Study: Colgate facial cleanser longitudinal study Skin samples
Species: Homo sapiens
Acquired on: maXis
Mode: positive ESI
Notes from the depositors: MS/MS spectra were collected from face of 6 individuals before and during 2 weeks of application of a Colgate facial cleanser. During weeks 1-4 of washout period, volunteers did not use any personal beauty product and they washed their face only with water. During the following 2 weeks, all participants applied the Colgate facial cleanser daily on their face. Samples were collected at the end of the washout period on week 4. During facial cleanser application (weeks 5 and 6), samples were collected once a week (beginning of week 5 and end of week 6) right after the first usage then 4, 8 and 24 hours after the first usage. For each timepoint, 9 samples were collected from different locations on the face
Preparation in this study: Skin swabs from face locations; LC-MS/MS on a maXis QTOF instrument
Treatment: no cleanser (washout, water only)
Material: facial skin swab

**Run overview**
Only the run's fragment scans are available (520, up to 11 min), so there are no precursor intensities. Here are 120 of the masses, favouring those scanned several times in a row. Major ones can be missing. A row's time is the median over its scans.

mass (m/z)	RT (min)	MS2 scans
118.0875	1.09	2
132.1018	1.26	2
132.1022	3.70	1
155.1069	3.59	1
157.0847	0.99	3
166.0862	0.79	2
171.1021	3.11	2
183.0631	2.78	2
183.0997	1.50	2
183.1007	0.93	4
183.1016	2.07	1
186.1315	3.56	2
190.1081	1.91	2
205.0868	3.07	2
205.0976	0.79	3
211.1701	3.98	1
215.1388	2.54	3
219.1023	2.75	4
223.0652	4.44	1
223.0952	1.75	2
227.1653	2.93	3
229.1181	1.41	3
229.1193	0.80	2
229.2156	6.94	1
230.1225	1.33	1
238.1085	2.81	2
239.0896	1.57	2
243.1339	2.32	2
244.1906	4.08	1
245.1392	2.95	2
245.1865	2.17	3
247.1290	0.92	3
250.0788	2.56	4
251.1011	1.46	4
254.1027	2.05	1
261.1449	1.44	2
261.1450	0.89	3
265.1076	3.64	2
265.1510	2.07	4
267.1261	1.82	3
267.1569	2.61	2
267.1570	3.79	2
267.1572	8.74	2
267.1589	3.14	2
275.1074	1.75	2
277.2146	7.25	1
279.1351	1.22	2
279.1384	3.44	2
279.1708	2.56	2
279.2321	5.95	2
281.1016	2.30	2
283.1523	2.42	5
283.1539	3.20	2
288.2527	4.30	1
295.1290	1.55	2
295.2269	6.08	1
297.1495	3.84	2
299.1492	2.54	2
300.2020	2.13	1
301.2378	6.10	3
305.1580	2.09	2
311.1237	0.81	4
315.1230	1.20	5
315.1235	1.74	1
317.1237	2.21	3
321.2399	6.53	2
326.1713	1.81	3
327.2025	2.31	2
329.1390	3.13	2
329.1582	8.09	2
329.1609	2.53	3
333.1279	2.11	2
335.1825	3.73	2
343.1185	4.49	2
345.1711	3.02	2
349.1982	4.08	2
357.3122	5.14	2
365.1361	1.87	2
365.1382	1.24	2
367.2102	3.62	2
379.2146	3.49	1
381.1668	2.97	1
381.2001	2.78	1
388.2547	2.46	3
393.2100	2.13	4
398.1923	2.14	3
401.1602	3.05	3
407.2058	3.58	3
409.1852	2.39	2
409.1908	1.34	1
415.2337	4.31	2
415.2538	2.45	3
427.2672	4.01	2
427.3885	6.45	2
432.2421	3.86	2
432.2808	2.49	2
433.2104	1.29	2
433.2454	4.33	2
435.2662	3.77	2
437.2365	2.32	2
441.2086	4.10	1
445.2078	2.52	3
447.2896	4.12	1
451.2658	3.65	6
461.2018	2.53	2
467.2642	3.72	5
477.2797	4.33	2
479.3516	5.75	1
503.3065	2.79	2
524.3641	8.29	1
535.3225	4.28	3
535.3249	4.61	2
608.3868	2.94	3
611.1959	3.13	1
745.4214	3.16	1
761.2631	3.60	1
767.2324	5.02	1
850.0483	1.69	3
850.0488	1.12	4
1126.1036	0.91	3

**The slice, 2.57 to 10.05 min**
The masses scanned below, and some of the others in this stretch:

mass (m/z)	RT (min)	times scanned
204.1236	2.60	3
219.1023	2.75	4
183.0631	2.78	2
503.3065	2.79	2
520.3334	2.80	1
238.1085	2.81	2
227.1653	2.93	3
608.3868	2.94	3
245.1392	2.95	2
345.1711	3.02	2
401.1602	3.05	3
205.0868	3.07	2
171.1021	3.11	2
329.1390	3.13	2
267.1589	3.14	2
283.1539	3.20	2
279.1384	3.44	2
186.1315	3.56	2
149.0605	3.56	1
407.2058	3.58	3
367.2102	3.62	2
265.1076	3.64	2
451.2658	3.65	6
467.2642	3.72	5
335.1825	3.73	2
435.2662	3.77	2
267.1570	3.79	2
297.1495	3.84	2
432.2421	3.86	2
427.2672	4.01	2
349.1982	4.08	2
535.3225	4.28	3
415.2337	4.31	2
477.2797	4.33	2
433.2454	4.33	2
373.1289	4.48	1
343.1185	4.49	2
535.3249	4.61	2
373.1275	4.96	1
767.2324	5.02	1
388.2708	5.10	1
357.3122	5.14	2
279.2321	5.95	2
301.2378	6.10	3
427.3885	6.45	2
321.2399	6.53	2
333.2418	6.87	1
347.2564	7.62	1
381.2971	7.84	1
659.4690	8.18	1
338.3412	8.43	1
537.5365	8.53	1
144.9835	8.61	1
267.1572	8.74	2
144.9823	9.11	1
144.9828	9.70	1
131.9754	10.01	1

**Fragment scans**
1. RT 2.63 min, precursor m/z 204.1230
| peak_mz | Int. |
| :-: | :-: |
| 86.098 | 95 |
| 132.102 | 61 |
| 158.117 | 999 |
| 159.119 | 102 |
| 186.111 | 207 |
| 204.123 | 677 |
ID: The ion is C9H18NO4+.
Annotated peaks:
132.102 C6H14NO2+
158.117 C8H16NO2+
186.111 C9H16NO3+
204.123 C9H18NO4+ (precursor)

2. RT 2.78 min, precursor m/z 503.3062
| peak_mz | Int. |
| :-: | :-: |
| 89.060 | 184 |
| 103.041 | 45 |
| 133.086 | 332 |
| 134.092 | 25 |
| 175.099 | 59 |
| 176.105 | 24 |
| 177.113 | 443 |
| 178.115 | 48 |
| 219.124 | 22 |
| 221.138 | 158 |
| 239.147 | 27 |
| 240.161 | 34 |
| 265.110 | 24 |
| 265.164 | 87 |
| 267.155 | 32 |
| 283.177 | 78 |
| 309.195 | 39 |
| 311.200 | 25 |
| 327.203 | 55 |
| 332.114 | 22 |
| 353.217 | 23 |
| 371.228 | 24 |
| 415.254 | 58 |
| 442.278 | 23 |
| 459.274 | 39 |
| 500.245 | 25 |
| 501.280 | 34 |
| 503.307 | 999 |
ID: The ion is C22H47O12+. Likely class: Organooxygen compounds.
Annotated peaks:
89.060 C4H9O2+
133.086 C6H13O3+
177.113 C8H17O4+
221.138 C10H21O5+
239.147 C10H23O6+
265.164 C12H25O6+
283.177 C12H27O7+
327.203 C14H31O8+
353.217 C16H33O8+
371.228 C16H35O9+
415.254 C18H39O10+
503.307 C22H47O12+ (precursor)

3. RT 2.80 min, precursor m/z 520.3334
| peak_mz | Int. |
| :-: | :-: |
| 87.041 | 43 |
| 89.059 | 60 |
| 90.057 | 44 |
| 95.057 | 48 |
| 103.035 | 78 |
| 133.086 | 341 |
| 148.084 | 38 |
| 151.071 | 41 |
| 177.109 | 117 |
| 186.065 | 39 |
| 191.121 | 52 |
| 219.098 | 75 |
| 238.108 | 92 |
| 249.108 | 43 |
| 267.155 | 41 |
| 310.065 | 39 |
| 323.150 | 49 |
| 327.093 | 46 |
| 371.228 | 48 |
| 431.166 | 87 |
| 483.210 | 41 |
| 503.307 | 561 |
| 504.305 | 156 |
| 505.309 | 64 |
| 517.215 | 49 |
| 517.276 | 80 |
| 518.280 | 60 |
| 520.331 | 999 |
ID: [M+NH4]+ of C22H46O12, probably undecaethylene glycol, OCCOCCOCCOCCOCCOCCOCCOCCOCCOCCOCCO.
Annotated peaks:
89.059 C4H9O2+ (piece *CCOCCO)
133.086 C6H13O3+ (piece *CCOCCOCCO)
238.108 C12H16NO4+
371.228 C16H35O9+ (piece *OCCOCCOCCOCCOCCOCCOCCOCCO)
503.307 C22H47O12+
520.331 C22H50NO12+ (precursor)
Ranked candidates for C22H46O12 [M+NH4]+:
undecaethylene glycol, OCCOCCOCCOCCOCCOCCOCCOCCOCCOCCOCCO 83%
not listed 17%

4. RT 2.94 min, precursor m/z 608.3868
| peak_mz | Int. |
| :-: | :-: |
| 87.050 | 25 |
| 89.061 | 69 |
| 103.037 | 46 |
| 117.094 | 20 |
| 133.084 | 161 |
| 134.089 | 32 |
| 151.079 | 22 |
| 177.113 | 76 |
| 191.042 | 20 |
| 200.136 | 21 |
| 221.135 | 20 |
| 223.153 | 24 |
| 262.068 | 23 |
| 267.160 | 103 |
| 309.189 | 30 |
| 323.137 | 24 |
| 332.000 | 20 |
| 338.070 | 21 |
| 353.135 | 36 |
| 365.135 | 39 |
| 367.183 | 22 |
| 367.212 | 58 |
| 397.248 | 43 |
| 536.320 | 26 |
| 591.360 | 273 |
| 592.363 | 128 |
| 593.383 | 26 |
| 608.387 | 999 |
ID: HO-PEG13-OH, OCCOCCOCCOCCOCCOCCOCCOCCOCCOCCOCCOCCOCCO; C26H54O14, [M+NH4]+. No standard was run.
Annotated peaks:
133.084 C6H13O3+ (piece *CCOCCOCCO)
177.113 C8H17O4+ (piece *CCOCCOCCOCCO)
223.153 C10H23O5+ (piece *CCOCCOCCOCCOCCO)
267.160 C15H23O4+
309.189 C14H29O7+ (piece *CCOCCOCCOCCOCCOCCOCCO)
591.360 C26H55O14+
608.387 C26H58NO14+ (precursor)
Ranked candidates for C26H54O14 [M+NH4]+:
HO-PEG13-OH, OCCOCCOCCOCCOCCOCCOCCOCCOCCOCCOCCOCCOCCO 100%
not listed 0%

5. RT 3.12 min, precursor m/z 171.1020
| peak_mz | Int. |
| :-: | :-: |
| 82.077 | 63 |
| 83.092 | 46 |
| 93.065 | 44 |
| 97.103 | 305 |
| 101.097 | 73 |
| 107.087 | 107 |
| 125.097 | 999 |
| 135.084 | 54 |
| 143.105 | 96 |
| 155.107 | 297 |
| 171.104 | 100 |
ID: The ion is C9H15O3+.
Annotated peaks:
107.087 C8H11+
125.097 C8H13O+
143.105 C8H15O2+
Ranked candidates for C9H14O3 [M+H]+:
3-butyl-3-methyloxolane-2,5-dione, CCCCC1(C)CC(=O)OC1=O 5%
3,3,4,4-tetramethyloxane-2,6-dione, CC1(C)CC(=O)OC(=O)C1(C)C 5%
3-methyl-3-propyloxane-2,6-dione, CCCC1(C)CCC(=O)OC1=O 3%
not listed 87%

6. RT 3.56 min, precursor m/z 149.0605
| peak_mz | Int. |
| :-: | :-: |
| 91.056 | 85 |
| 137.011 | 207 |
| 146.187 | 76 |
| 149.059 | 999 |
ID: Best ion formula, uncertain: C9H9O2+. May be an in-source fragment.

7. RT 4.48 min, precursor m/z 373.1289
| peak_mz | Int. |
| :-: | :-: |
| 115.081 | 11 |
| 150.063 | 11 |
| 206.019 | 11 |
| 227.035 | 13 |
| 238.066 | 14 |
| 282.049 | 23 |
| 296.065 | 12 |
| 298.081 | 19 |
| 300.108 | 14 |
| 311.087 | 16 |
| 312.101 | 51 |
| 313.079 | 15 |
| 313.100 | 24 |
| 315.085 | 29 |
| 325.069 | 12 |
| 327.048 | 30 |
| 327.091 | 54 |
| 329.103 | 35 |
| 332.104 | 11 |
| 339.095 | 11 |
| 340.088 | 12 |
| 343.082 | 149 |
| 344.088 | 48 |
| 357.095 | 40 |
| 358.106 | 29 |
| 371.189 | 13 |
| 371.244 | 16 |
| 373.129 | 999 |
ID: C20H21O7+; most likely C20H20O7 as [M+H]+. No structure assigned.
Annotated peaks:
227.035 C13H7O4+
315.085 C17H15O6+
325.069 C18H13O6+
329.103 C18H17O6+
343.082 C18H15O7+
357.095 C19H17O7+
373.129 C20H21O7+ (precursor)
Ranked candidates for C20H20O7 [M+H]+:
Quercetin Pentamethyl Ether, COc1cc(OC)c2c(=O)c(OC)c(-c3ccc(OC)c(OC)c3)oc2c1 7%
2-(2,4-dimethoxyphenyl)-3,5,7-trimethoxychromen-4-one, COc1ccc(-c2oc3cc(OC)cc(OC)c3c(=O)c2OC)c(OC)c1 5%
not listed 88%

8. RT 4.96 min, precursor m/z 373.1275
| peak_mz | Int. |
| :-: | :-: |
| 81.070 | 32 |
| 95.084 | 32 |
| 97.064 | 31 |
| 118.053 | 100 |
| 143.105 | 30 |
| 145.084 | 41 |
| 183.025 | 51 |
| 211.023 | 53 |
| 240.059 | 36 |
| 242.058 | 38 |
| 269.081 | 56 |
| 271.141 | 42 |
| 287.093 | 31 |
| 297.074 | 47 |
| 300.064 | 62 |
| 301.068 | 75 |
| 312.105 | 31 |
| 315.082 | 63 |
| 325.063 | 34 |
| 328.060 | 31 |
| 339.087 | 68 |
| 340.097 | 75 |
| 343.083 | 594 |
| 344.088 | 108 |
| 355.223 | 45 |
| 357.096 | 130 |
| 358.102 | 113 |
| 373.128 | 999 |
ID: Likely Tangeritin, COc1ccc(-c2cc(=O)c3c(OC)c(OC)c(OC)c(OC)c3o2)cc1 or a close isomer (C20H20O7, [M+H]+).
Annotated peaks:
81.070 C6H9+
97.064 C6H9O+
211.023 C9H7O6+
269.081 C16H13O4+
287.093 C16H15O5+
297.074 C17H13O5+
301.068 C16H13O6+
339.087 C19H15O6+
343.083 C18H15O7+
357.096 C19H17O7+
373.128 C20H21O7+ (precursor)
Ranked candidates for C20H20O7 [M+H]+:
Tangeritin, COc1ccc(-c2cc(=O)c3c(OC)c(OC)c(OC)c(OC)c3o2)cc1 46%
5,6,7,8-tetramethoxy-2-(2-methoxyphenyl)chromen-4-one, COc1ccccc1-c1cc(=O)c2c(OC)c(OC)c(OC)c(OC)c2o1 22%
Auranetin, COc1ccc(-c2oc3c(OC)c(OC)c(OC)cc3c(=O)c2OC)cc1 3%
not listed 29%

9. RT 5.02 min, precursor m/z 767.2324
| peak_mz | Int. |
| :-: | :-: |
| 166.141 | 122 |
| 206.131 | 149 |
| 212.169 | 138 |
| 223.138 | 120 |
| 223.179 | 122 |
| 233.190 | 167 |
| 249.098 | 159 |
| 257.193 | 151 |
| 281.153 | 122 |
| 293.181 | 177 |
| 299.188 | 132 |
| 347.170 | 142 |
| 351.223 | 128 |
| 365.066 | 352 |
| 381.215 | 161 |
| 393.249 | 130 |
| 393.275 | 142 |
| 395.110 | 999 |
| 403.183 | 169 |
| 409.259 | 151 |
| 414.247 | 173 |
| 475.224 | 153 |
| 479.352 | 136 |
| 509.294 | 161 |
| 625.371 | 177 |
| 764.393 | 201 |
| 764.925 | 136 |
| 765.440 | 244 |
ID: Elutes with scan 8, and together they fit one molecule, C20H20O7, as [M+H]+ there and [2M+Na]+ here. That would make the ion C40H40NaO14+.

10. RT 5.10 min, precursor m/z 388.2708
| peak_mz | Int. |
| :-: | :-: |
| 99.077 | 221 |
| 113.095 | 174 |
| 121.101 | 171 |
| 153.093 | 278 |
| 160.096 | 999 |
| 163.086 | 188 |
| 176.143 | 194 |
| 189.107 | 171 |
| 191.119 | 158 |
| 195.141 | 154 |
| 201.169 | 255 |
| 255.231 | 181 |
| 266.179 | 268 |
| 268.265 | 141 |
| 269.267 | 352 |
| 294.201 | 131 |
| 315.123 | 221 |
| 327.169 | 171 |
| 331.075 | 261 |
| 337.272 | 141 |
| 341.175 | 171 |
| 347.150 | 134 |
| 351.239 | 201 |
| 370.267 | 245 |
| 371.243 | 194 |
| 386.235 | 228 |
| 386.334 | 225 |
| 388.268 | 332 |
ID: Losses from the precursor: NH3 to 371.243. Low-mass fragments fit 121.101 C9H13+. No formula scored well. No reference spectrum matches.

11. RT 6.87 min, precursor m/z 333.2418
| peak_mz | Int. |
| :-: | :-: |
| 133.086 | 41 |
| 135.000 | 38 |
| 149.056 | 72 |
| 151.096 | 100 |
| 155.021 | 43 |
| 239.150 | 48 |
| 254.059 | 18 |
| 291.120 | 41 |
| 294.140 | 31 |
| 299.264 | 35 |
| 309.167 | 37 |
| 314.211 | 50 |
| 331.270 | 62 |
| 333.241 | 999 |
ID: Best ion formula, uncertain: C19H34NaO3+. Another ion of the same compound would help confirm this.

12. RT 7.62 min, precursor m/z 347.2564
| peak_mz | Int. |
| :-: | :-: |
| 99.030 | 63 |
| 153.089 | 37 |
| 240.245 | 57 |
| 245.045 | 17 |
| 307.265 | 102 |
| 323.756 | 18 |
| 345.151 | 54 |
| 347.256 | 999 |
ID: Best ion formula, uncertain: C20H36NaO3+. Another ion of the same compound would help confirm this.

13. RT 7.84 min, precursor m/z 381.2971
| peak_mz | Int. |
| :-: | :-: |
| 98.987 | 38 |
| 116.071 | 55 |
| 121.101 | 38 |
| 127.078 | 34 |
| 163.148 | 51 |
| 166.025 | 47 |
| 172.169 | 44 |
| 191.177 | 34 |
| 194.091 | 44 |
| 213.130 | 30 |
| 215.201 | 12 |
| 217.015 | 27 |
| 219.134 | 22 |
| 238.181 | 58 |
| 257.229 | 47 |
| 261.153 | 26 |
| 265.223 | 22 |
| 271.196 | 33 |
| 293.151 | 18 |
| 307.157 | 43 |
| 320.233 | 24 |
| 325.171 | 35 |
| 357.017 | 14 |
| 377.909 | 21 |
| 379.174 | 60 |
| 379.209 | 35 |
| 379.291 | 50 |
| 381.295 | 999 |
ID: The ion is C21H42NaO4+. Another ion of the same compound would help confirm this.

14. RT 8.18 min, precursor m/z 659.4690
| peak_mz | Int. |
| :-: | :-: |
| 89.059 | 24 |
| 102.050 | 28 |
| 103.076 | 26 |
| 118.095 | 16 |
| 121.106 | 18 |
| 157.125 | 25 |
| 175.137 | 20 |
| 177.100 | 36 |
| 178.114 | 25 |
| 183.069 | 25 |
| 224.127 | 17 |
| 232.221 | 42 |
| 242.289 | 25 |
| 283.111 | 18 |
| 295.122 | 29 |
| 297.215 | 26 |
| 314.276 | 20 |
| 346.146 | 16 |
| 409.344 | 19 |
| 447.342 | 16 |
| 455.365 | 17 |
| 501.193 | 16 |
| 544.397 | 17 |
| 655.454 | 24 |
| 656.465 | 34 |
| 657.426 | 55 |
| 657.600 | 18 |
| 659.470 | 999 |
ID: Best ion formula, uncertain: C34H68NaO10+. Another ion of the same compound would help confirm this.

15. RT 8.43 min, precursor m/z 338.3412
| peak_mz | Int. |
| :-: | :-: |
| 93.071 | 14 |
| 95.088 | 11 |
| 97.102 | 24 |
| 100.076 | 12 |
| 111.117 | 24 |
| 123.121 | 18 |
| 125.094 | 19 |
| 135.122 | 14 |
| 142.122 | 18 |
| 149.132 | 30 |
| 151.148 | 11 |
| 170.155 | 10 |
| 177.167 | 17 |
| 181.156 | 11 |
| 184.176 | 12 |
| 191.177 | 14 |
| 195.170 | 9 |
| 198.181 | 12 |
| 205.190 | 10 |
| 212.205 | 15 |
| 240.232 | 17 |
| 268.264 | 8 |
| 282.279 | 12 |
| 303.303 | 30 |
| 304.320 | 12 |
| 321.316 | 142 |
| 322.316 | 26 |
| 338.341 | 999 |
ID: Probably FA 22:1 amide, C22H43NO, as [M+H]+.
Annotated peaks:
93.071 C7H9+
97.102 C7H13+
100.076 C5H10NO+
111.117 C8H15+
142.122 C8H16NO+
149.132 C11H17+
151.148 C11H19+
170.155 C10H20NO+
240.232 C15H30NO+
268.264 C17H34NO+
282.279 C18H36NO+
303.303 C22H39+
321.316 C22H41O+
338.341 C22H44NO+ (precursor)

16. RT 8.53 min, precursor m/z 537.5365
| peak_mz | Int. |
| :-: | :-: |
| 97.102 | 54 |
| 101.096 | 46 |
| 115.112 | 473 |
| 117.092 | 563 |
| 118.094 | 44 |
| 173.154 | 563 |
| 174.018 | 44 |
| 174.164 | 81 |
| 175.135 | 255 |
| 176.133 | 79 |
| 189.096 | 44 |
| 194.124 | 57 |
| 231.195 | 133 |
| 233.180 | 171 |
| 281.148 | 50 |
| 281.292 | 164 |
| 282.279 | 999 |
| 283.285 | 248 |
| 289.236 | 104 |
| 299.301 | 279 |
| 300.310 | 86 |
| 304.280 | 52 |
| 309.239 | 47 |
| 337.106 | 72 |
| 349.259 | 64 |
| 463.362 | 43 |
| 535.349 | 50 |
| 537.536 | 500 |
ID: C34H69N2O2+; most likely C34H68N2O2 as [M+H]+. No structure assigned. A better scan would help confirm this.
Annotated peaks:
97.102 C7H13+
101.096 C6H13O+
115.112 C7H15O+
117.092 C6H13O2+
173.154 C10H21O2+
282.279 C18H36NO+
537.536 C34H69N2O2+ (precursor)
Ranked candidates for C34H68N2O2 [M+H]+:
N-[2-(hexadecanoylamino)ethyl]hexadecanamide, CCCCCCCCCCCCCCCC(=O)NCCNC(=O)CCCCCCCCCCCCCCC 15%
2-hexyl-N-[2-(2-hexyldecanoylamino)ethyl]decanamide, CCCCCCCCC(CCCCCC)C(=O)NCCNC(=O)C(CCCCCC)CCCCCCCC 3%
not listed 82%

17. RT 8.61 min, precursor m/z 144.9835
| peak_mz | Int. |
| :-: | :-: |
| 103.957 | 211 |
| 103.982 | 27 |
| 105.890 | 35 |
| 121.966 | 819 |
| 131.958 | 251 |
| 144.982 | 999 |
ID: Probably not a sample metabolite as such: chromium adduct ion, CrC2H7NO3+.

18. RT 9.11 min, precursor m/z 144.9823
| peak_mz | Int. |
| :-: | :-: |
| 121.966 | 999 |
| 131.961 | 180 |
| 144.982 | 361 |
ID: Best ion formula, uncertain: C5H2N2NaS+. A better scan would help confirm this. Much of the strong signal is not assigned to this ion.

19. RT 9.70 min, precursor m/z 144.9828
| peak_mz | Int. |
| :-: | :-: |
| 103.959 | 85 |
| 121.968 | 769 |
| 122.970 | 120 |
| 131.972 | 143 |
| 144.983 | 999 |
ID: Best ion formula, uncertain: C5H2N2NaS+. A better scan would help confirm this.

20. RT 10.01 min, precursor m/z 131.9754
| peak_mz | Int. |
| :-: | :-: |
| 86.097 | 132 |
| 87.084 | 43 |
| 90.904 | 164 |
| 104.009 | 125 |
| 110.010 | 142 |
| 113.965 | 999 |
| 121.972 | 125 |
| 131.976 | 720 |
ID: Likely inorganic or metal-containing ion.

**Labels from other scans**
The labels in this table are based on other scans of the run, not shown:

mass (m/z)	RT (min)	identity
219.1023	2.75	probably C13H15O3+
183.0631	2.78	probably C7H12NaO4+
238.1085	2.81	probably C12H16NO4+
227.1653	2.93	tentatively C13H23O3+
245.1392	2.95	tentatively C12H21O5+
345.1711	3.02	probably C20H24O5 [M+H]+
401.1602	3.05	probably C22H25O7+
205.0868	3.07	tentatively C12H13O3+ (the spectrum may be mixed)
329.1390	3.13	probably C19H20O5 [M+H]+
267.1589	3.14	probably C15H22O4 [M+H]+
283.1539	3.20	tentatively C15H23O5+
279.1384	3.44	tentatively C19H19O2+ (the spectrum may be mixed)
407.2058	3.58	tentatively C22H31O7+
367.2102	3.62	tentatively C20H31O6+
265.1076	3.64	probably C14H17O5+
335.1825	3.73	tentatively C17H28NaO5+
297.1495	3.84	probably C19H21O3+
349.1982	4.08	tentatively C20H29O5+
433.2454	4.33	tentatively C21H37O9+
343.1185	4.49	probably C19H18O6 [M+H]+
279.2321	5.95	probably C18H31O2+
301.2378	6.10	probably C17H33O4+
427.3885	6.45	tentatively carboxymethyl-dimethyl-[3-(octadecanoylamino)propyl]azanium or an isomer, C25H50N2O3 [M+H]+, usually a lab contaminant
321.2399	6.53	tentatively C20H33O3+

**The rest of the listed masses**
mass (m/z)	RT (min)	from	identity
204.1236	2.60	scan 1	C9H18NO4+
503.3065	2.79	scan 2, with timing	probably [M+H]+ of the molecule that gives 520.3334 (likely undecaethylene glycol), usually a lab contaminant
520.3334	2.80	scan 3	likely undecaethylene glycol, C22H46O12 [M+NH4]+, usually a lab contaminant
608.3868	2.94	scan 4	HO-PEG13-OH, C26H54O14 [M+NH4]+, usually a lab contaminant
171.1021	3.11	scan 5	C9H15O3+
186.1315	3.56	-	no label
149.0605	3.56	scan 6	tentatively C9H9O2+
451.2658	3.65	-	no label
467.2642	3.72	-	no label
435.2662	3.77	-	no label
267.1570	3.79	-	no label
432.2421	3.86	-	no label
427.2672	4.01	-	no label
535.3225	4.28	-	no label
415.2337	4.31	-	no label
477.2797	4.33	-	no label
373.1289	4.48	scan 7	probably C20H20O7 [M+H]+
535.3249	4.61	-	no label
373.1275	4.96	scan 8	likely Tangeritin or an isomer, C20H20O7 [M+H]+
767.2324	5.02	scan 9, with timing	probably [2M+Na]+ of the molecule that gives 373.1275 (likely Tangeritin or an isomer)
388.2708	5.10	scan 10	no label
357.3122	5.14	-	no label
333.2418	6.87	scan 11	tentatively C19H34NaO3+
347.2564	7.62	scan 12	tentatively C20H36NaO3+
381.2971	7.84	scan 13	probably C21H42NaO4+
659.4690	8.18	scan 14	tentatively C34H68NaO10+
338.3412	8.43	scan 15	likely FA 22:1 amide, C22H43NO [M+H]+, usually a lab contaminant
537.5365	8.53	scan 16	probably C34H68N2O2 [M+H]+
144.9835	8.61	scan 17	probably a chromium adduct ion
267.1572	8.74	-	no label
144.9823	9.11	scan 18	tentatively C5H2N2NaS+ (the spectrum may be mixed)
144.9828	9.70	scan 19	tentatively C5H2N2NaS+
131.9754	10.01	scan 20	probably an inorganic or metal-containing ion

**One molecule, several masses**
- At 2.80 min, 2 masses probably come from one molecule, likely undecaethylene glycol (C22H46O12), usually a lab contaminant: 520.3334 [M+NH4]+ and 503.3065 [M+H]+.
- At 4.96 min, 2 masses probably come from one molecule, likely Tangeritin or an isomer (C20H20O7): 373.1275 [M+H]+ and 767.2324 [2M+Na]+.